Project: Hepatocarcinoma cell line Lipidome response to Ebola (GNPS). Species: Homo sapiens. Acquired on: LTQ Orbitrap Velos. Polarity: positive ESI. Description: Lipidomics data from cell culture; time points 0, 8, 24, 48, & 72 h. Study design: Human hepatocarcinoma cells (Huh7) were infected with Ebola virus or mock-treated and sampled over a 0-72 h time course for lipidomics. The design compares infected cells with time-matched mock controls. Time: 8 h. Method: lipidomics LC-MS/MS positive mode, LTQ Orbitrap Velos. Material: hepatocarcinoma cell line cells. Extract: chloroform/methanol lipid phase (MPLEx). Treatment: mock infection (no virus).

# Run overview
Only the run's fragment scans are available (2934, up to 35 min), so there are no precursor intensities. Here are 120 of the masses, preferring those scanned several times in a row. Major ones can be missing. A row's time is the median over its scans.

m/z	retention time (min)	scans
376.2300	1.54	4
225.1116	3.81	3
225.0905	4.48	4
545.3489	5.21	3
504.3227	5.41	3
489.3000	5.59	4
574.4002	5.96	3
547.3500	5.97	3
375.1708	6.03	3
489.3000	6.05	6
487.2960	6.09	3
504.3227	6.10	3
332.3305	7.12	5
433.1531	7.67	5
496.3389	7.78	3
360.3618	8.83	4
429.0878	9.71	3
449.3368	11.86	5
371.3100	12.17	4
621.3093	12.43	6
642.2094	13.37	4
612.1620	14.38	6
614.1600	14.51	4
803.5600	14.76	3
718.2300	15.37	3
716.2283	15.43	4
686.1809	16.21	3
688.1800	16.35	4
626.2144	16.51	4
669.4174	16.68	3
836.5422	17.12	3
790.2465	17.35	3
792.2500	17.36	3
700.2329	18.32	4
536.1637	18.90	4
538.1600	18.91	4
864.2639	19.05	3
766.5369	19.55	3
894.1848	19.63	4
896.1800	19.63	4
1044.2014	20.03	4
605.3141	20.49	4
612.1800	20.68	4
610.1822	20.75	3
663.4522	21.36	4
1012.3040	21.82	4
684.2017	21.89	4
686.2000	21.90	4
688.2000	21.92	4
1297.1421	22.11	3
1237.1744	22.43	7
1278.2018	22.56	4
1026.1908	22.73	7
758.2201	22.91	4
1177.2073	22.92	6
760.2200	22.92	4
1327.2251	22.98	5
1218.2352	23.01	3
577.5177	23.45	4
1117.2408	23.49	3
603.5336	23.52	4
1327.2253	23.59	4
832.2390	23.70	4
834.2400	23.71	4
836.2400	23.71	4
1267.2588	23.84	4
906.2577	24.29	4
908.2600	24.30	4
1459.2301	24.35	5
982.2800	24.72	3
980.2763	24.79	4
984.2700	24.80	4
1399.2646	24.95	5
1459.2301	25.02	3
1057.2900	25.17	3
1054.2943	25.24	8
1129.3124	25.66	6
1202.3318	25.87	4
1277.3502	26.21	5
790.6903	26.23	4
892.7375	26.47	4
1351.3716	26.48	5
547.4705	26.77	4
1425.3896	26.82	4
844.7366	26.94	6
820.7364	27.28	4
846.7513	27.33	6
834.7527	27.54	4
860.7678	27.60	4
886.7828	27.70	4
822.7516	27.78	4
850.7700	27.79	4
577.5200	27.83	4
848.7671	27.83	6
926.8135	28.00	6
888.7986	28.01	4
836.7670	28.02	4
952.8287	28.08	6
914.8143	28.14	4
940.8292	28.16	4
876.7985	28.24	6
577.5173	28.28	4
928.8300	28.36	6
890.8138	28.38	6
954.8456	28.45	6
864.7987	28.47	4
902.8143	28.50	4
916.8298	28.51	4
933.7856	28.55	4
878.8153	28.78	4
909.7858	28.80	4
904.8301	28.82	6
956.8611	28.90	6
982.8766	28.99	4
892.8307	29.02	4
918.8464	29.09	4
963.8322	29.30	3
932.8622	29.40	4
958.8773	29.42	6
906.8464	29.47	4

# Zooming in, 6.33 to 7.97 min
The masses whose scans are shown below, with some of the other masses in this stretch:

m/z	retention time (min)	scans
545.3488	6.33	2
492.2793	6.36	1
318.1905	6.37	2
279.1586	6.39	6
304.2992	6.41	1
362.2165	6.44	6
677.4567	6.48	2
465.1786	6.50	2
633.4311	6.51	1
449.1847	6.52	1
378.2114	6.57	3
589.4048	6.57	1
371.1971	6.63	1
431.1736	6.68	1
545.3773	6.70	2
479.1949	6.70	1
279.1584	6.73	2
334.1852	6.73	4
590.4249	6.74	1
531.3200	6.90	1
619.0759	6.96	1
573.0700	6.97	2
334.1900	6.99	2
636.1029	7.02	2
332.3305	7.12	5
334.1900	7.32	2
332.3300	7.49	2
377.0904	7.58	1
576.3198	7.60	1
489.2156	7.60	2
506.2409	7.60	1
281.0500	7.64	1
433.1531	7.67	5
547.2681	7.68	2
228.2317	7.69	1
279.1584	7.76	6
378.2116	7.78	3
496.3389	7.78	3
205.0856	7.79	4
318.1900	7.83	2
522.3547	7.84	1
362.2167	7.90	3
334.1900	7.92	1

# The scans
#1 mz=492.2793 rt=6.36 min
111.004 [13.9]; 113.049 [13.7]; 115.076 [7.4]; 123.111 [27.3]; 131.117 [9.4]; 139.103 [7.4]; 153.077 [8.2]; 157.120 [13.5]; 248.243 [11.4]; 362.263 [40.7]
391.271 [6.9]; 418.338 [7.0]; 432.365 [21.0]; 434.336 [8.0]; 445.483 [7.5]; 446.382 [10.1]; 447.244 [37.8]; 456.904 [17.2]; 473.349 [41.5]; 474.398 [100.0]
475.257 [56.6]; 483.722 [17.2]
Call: Ion formula C23H42NO10+; adduct and structure open. A better scan would help confirm this. Much of the strong signal is not assigned to this ion.

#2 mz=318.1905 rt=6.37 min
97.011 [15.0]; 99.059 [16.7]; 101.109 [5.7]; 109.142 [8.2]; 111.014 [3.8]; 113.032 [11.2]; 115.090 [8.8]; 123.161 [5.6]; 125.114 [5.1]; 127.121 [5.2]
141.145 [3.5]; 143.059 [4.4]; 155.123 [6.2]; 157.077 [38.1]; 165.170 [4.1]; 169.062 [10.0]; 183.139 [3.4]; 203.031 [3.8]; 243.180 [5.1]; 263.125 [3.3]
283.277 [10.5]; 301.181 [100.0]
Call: Ion formula C15H28NO6+; adduct and structure open. A better scan would help confirm this. Much of the strong signal is not assigned to this ion.

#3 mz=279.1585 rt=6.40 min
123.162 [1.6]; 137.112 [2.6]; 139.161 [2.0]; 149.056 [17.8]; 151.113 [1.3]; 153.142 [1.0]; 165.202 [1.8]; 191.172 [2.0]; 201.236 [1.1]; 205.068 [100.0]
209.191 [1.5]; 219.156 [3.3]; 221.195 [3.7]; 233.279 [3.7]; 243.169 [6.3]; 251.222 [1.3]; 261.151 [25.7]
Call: Ion formula C16H23O4+; adduct and structure open. A better scan would help confirm this. Much of the strong signal is not assigned to this ion.

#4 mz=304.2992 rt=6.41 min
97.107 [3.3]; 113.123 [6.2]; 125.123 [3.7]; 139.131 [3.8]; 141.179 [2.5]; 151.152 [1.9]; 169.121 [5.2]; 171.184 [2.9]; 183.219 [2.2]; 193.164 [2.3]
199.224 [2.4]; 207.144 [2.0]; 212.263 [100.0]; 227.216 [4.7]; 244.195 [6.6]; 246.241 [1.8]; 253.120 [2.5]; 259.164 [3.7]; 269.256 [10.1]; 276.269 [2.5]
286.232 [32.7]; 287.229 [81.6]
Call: Best ion formula, uncertain: C21H38N+. Much of the strong signal is not assigned to this ion.

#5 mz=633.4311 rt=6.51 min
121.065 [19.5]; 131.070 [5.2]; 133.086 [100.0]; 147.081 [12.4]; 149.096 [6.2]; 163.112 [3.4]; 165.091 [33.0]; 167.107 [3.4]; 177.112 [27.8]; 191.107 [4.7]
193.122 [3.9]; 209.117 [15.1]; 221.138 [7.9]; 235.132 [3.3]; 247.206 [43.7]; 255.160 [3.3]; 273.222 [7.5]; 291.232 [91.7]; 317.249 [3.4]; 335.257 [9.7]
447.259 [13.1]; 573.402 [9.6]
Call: Best ion formula, uncertain: C32H61N2O10+. Estimated probability 0.57.
Annotated peaks: m/z 121.065 C8H9O+; m/z 131.070 C6H11O3+; m/z 133.086 C6H13O3+; m/z 147.081 C10H11O+; m/z 149.096 C10H13O+; m/z 165.091 C10H13O2+; m/z 177.112 C8H17O4+; m/z 191.107 C12H15O2+; m/z 209.117 C12H17O3+; m/z 221.138 C10H21O5+; m/z 247.206 C17H27O+; m/z 273.222 C19H29O+; m/z 291.232 C19H31O2+; m/z 335.257 C21H35O3+; m/z 447.259 C22H39O9+; m/z 573.402 C31H57O9+ loss of CH4N2O
Candidates for C32H57NO10 [M+NH4]+, with the chance of each: CCCCCCCCCc1ccc(OCCOCCOCCOCCOCCOCCOCCOCCOC(N)=O)cc1 (in silico) (0.18); something else (0.82)

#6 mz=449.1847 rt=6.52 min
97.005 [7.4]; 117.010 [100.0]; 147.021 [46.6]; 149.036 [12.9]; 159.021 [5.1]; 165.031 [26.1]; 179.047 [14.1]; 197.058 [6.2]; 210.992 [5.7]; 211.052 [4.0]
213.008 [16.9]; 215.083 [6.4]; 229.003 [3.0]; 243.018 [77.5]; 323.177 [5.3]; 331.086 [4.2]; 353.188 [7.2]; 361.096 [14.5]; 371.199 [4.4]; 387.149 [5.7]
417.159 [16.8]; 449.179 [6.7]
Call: Best ion formula, uncertain: C20H35O7P2+. Estimated probability 0.58.
Annotated peaks: m/z 97.005 CH6O3P+; m/z 147.021 C5H8O3P+; m/z 149.036 C5H10O3P+; m/z 159.021 C6H8O3P+; m/z 165.031 C5H10O4P+; m/z 179.047 C6H12O4P+; m/z 210.992 C5H9O5P2+; m/z 211.052 C10H12O3P+; m/z 213.008 C5H11O5P2+; m/z 215.083 C10H16O3P+; m/z 243.018 C6H13O6P2+; m/z 323.177 C18H28O3P+; m/z 331.086 C14H21O5P2+; m/z 353.188 C19H30O4P+ loss of CH5O3P; m/z 361.096 C15H23O6P2+ loss of C5H12O; m/z 387.149 C18H29O5P2+ loss of C2H6O2; m/z 417.159 C19H31O6P2+ loss of CH4O

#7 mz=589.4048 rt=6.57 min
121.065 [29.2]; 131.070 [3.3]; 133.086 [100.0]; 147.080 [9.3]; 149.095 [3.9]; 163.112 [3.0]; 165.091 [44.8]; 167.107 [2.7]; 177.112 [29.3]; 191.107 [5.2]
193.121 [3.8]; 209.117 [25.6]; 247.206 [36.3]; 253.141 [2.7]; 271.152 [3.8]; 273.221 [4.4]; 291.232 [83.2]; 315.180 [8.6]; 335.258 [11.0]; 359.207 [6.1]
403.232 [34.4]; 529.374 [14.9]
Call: C30H57N2O9+; most likely C30H53NO9 as [M+NH4]+. No structure assigned. Estimated probability 0.80.
Annotated peaks: m/z 121.065 C8H9O+; m/z 133.086 C6H13O3+; m/z 147.080 C10H11O+; m/z 165.091 C10H13O2+; m/z 177.112 C8H17O4+; m/z 191.107 C12H15O2+; m/z 209.117 C12H17O3+; m/z 247.206 C17H27O+; m/z 273.221 C19H29O+; m/z 291.232 C19H31O2+; m/z 315.180 C16H27O6+; m/z 335.258 C21H35O3+; m/z 359.207 C18H31O7+; m/z 403.232 C20H35O8+; m/z 529.374 C29H53O8+ loss of CH4N2O
Candidates for C30H53NO9 [M+NH4]+, with the chance of each: CCCCCCCCCc1ccc(OCCOCCOCCOCCOCCOCCOCCOC(N)=O)cc1 (in silico) (0.11); something else (0.89)

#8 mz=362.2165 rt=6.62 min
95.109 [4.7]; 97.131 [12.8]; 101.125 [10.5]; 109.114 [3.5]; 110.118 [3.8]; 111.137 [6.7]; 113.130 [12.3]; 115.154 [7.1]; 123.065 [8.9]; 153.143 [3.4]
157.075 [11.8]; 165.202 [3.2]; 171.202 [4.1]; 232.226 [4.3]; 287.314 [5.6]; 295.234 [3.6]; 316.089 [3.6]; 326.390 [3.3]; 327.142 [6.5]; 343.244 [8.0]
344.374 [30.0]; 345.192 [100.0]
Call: C17H32NO7+; most likely C17H28O7 as [M+NH4]+. No structure assigned. A better scan would help confirm this. Estimated probability 0.75.
Annotated peaks: m/z 123.065 C4H11O4+; m/z 345.192 C17H29O7+ loss of NH3

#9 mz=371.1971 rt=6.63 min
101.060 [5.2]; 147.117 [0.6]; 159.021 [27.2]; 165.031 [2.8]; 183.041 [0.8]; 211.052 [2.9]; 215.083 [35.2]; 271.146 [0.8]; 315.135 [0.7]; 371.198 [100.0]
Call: Likely metal adduct ion. Estimated probability 0.51.

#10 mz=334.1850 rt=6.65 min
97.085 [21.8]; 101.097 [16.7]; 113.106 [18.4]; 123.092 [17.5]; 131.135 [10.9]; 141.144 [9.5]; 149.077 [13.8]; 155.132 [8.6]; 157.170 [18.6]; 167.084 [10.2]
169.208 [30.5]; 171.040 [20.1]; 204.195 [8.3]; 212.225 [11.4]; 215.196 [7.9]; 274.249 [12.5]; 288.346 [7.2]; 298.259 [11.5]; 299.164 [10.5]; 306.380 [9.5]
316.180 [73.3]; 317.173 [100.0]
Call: By mass alone: 157.170 C9H21N2+, 123.092 C7H11N2+.

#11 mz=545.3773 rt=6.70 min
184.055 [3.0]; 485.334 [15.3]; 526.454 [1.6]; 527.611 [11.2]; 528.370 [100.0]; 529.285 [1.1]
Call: Best ion formula, uncertain: C28H53N2O8+. A better scan would help confirm this. Much of the strong signal is not assigned to this ion.

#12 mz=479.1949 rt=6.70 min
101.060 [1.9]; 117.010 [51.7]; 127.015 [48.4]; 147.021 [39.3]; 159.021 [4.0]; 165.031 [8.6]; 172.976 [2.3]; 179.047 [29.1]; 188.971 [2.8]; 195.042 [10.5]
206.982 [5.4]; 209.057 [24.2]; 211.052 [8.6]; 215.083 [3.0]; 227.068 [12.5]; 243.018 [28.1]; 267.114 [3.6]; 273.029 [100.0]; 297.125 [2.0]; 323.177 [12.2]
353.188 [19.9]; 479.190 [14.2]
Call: C21H37O8P2+; most likely C21H36O8P2 as [M+H]+. No structure assigned. Estimated probability 0.81.
Annotated peaks: m/z 127.015 C2H8O4P+; m/z 147.021 C5H8O3P+; m/z 159.021 C6H8O3P+; m/z 165.031 C5H10O4P+; m/z 179.047 C6H12O4P+; m/z 195.042 C6H12O5P+; m/z 206.982 C2H9O7P2+; m/z 209.057 C7H14O5P+; m/z 211.052 C10H12O3P+; m/z 243.018 C6H13O6P2+; m/z 273.029 C7H15O7P2+; m/z 323.177 C18H28O3P+; m/z 353.188 C19H30O4P+; m/z 479.190 C21H37O8P2+ (precursor)
Candidates for C21H36O8P2 [M+H]+, with the chance of each: COP(=O)(OC)OCC1(CO)COP(Oc2ccc(C(C)(C)C)cc2C(C)(C)C)OC1 (in silico) (0.13); something else (0.87)

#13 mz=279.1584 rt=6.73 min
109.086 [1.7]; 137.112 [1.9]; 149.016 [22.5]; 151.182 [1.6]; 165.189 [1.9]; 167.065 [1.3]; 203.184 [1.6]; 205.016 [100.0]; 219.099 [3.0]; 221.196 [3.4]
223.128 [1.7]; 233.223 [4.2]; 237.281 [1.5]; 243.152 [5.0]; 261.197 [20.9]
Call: Ion formula C16H23O4+; adduct and structure open. A better scan would help confirm this. Much of the strong signal is not assigned to this ion.

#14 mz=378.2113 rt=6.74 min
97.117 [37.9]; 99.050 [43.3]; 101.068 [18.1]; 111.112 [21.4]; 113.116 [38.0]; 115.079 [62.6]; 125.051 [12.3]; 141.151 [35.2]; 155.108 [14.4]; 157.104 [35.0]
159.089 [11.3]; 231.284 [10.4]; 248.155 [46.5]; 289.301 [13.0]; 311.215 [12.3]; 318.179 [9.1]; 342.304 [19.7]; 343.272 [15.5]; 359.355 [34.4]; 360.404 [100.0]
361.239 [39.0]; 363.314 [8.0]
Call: Best ion formula, uncertain: C17H32NO8+. A better scan would help confirm this. Much of the strong signal is not assigned to this ion.

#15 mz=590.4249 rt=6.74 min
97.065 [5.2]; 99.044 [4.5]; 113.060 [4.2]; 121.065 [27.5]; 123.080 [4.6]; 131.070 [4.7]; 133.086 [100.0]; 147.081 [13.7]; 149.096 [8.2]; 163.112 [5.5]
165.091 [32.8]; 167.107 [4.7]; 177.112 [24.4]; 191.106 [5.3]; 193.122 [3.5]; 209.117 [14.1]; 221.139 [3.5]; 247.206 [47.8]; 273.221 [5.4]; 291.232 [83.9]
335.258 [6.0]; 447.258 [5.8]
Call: [M+NH4]+ of C31H56O9; a weak lead is CCCCCCCCCc1ccc(OCCOCCOCCOCCOCCOCCOCCOCCO)cc1 or something close to it. Estimated probability 0.52.
Annotated peaks: m/z 97.065 C6H9O+; m/z 99.044 C5H7O2+; m/z 113.060 C6H9O2+; m/z 121.065 C8H9O+; m/z 123.080 C8H11O+; m/z 131.070 C6H11O3+; m/z 147.081 C10H11O+; m/z 149.096 C10H13O+; m/z 163.112 C11H15O+; m/z 165.091 C10H13O2+; m/z 167.107 C10H15O2+; m/z 191.106 C12H15O2+; m/z 209.117 C12H17O3+; m/z 247.206 C17H27O+; m/z 273.221 C19H29O+; m/z 291.232 C19H31O2+; m/z 447.258 C22H39O9+
Candidates for C31H56O9 [M+NH4]+, with the chance of each: CCCCCCCCCc1ccc(OCCOCCOCCOCCOCCOCCOCCOCCO)cc1 (0.32); CCCCCCC(C)(C)c1ccc(OCCOCCOCCOCCOCCOCCOCCOCCO)cc1 (0.06); CCC(C)CCC(CC)c1ccc(OCCOCCOCCOCCOCCOCCOCCOCCO)cc1 (0.04); CCCCC(CCCC)c1ccc(OCCOCCOCCOCCOCCOCCOCCOCCO)cc1 (0.04); CCCCCC(C)(CC)c1ccc(OCCOCCOCCOCCOCCOCCOCCOCCO)cc1 (0.03); something else (0.51)

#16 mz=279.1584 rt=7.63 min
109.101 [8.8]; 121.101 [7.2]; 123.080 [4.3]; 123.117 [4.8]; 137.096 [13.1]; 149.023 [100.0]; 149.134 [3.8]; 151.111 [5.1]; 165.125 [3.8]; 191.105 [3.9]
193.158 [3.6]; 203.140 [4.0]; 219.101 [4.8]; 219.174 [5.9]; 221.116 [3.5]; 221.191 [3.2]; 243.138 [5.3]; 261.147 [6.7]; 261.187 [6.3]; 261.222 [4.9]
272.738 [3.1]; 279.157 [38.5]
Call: C16H23O4+; most likely C16H22O4 as [M+H]+. No structure assigned. Estimated probability 0.93. Class: Benzene and substituted derivatives.
Annotated peaks: m/z 109.101 C8H13+; m/z 121.101 C9H13+; m/z 123.080 C8H11O+; m/z 123.117 C9H15+; m/z 137.096 C9H13O+; m/z 149.023 C8H5O3+; m/z 151.111 C10H15O+; m/z 219.101 C13H15O3+ loss of C3H8O; m/z 243.138 C16H19O2+ loss of 2 H2O; m/z 279.157 C16H23O4+ (precursor)
Candidates for C16H22O4 [M+H]+, with the chance of each: Dibutyl phthalate, CCCCOC(=O)c1ccccc1C(=O)OCCCC (0.11); Diisobutyl phthalate, CC(C)COC(=O)c1ccccc1C(=O)OCC(C)C (0.04); Octyl hydrogen phthalate, CCCCCCCCOC(=O)c1ccccc1C(=O)O (0.03); something else (0.82)

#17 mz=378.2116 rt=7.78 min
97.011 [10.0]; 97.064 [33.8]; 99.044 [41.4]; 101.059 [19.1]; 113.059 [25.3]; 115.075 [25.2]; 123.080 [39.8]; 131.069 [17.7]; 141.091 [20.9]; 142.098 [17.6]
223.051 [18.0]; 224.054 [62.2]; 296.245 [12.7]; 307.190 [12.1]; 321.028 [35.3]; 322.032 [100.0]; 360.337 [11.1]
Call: By mass alone: 141.091 C8H13O2+, 123.080 C8H11O+, 115.075 C6H11O2+, 113.059 C6H9O2+, 101.059 C5H9O2+, 99.044 C5H7O2+, 97.064 C6H9O+.

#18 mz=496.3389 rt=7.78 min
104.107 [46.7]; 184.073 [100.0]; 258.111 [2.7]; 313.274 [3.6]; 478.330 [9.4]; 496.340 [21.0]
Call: LPC 16:0, C24H50NO7P, [M+H]+; lysophosphatidylcholine by its class-specific fragments.
Annotated peaks: m/z 104.107 C5H14NO+; m/z 184.073 C5H15NO4P+; m/z 478.330 C24H49NO6P+ loss of H2O; m/z 496.340 C24H51NO7P+ (precursor)

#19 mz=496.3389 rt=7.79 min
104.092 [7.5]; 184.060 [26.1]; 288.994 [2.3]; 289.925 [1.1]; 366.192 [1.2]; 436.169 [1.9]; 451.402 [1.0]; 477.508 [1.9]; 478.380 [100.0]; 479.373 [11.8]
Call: Best ion formula, uncertain: C24H51NO7P+. A better scan would help confirm this. Much of the strong signal is not assigned to this ion.

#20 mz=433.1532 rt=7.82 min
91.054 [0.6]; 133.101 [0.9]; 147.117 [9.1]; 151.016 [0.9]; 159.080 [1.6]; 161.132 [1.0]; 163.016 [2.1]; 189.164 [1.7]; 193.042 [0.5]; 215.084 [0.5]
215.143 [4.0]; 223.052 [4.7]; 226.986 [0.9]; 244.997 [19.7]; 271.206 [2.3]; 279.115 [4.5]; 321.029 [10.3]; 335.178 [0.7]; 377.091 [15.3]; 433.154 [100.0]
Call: Ranked ion formulas (unconfirmed): C24H27NaO4P+, score 0.13. Neutral losses: C4H8 to 377.091. By mass alone: 161.132 C12H17+, 147.117 C11H15+.

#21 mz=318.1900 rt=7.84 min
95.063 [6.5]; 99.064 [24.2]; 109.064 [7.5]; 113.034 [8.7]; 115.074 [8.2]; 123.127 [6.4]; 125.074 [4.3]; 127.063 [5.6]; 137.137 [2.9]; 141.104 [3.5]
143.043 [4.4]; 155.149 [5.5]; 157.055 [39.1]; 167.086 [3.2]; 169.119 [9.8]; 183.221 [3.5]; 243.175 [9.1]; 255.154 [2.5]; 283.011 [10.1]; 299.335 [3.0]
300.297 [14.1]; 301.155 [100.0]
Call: Ion formula C15H28NO6+; adduct and structure open. A better scan would help confirm this.

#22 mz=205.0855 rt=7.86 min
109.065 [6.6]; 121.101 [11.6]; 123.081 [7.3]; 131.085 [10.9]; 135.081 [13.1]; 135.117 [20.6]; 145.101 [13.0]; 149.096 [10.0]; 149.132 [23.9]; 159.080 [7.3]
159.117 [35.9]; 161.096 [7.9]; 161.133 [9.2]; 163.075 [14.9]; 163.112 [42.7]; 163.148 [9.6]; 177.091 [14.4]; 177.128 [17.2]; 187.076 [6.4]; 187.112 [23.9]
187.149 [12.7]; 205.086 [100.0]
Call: Best ion formula, uncertain: C12H13O3+. A better scan would help confirm this.

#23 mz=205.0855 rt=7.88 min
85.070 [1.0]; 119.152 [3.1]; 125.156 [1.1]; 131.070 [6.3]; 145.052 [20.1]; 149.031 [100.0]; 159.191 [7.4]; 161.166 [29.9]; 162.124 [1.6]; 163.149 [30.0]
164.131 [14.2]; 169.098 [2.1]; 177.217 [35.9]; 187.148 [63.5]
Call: Best ion formula, uncertain: C12H13O3+. A better scan would help confirm this. Much of the strong signal is not assigned to this ion.

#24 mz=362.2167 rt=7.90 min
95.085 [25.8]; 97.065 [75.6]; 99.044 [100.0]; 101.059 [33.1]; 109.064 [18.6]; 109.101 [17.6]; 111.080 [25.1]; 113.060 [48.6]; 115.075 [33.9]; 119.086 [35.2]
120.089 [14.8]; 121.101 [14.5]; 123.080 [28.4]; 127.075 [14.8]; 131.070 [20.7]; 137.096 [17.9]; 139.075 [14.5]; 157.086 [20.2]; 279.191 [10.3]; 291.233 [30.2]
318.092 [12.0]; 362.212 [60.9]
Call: Best ion formula, uncertain: C17H32NO7+. Estimated probability 0.59.
Annotated peaks: m/z 95.085 C7H11+; m/z 97.065 C6H9O+; m/z 99.044 C5H7O2+; m/z 101.059 C5H9O2+; m/z 109.064 C7H9O+; m/z 109.101 C8H13+; m/z 111.080 C7H11O+; m/z 113.060 C6H9O2+; m/z 115.075 C6H11O2+; m/z 119.086 C9H11+; m/z 121.101 C9H13+; m/z 123.080 C8H11O+; m/z 127.075 C7H11O2+; m/z 131.070 C6H11O3+; m/z 137.096 C9H13O+; m/z 139.075 C8H11O2+; m/z 157.086 C8H13O3+

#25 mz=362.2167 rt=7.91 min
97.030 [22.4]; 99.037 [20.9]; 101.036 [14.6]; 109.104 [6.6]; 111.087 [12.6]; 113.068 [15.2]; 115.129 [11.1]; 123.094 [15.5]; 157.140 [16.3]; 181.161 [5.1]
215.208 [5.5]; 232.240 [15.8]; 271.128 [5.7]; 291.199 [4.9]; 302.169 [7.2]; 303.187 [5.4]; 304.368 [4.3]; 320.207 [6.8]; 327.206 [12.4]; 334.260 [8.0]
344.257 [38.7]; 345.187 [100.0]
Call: Ion formula C17H32NO7+; adduct and structure open. A better scan would help confirm this.

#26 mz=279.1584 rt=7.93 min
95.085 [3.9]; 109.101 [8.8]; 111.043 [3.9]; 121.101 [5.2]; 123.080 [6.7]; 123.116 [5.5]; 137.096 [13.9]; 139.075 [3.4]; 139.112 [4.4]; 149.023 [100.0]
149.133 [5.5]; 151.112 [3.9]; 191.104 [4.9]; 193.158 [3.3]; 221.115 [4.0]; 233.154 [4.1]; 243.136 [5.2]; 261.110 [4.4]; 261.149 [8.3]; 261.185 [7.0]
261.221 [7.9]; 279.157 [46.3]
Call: C16H23O4+; most likely C16H22O4 as [M+H]+. No structure assigned. Estimated probability 0.96. Class: Benzene and substituted derivatives.
Annotated peaks: m/z 109.101 C8H13+; m/z 121.101 C9H13+; m/z 123.080 C8H11O+; m/z 123.116 C9H15+; m/z 137.096 C9H13O+; m/z 139.112 C9H15O+; m/z 149.023 C8H5O3+; m/z 149.133 C11H17+; m/z 233.154 C15H21O2+ loss of CH2O2; m/z 261.149 C16H21O3+ loss of H2O; m/z 279.157 C16H23O4+ (precursor)

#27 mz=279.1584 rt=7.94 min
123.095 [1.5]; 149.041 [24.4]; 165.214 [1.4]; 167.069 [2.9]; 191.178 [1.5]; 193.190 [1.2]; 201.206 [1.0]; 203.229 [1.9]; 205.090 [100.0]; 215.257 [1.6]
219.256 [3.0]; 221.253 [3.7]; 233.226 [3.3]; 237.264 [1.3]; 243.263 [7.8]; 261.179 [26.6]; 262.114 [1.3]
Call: Ion formula C16H23O4+; adduct and structure open. A better scan would help confirm this. Much of the strong signal is not assigned to this ion.

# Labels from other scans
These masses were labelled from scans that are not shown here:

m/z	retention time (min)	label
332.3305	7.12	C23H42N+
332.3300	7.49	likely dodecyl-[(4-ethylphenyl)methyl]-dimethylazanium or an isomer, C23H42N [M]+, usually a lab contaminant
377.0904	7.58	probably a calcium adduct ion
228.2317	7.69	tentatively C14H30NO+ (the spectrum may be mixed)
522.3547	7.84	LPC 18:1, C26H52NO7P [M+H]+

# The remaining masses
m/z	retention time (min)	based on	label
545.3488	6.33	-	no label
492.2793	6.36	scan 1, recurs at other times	probably C23H42NO10+ (the spectrum may be mixed) (perhaps background, or a peak's tail)
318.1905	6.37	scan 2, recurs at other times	probably C15H28NO6+ (the spectrum may be mixed) (perhaps background, or a peak's tail)
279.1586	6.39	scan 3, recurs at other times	probably C16H23O4+ (the spectrum may be mixed) (perhaps background, or a peak's tail)
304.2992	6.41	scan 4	tentatively C21H38N+ (the spectrum may be mixed)
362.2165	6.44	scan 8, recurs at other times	probably C17H28O7 [M+NH4]+ (perhaps background, or a peak's tail)
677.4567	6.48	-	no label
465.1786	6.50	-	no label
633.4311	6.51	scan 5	tentatively C32H61N2O10+
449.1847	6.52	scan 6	tentatively C20H35O7P2+
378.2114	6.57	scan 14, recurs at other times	tentatively C17H32NO8+ (the spectrum may be mixed) (perhaps background, or a peak's tail)
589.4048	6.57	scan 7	probably C30H53NO9 [M+NH4]+
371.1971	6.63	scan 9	probably a metal adduct ion
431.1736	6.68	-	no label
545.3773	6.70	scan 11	tentatively C28H53N2O8+ (the spectrum may be mixed)
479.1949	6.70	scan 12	probably C21H36O8P2 [M+H]+
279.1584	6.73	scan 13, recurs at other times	probably C16H23O4+ (the spectrum may be mixed) (perhaps background, or a peak's tail)
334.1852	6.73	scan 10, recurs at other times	no label (perhaps background, or a peak's tail)
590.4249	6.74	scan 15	tentatively CCCCCCCCCc1ccc(OCCOCCOCCOCCOCCOCCOCCOCCO)cc1 or an isomer, C31H56O9 [M+NH4]+, usually a lab contaminant
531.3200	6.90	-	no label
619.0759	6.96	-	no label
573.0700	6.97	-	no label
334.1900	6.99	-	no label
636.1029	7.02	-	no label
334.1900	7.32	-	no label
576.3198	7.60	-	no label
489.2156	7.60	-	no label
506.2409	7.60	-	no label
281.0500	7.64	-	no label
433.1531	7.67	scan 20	no label
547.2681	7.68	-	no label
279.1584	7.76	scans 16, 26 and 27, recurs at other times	probably C16H22O4 [M+H]+ (perhaps background, or a peak's tail)
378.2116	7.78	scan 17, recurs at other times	no label (perhaps background, or a peak's tail)
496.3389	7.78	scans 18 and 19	LPC 16:0, C24H50NO7P [M+H]+
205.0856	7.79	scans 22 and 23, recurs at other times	tentatively C12H13O3+ (perhaps background, or a peak's tail)
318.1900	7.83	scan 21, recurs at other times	probably C15H28NO6+ (perhaps background, or a peak's tail)
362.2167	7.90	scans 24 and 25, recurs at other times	tentatively C17H32NO7+ (perhaps background, or a peak's tail)
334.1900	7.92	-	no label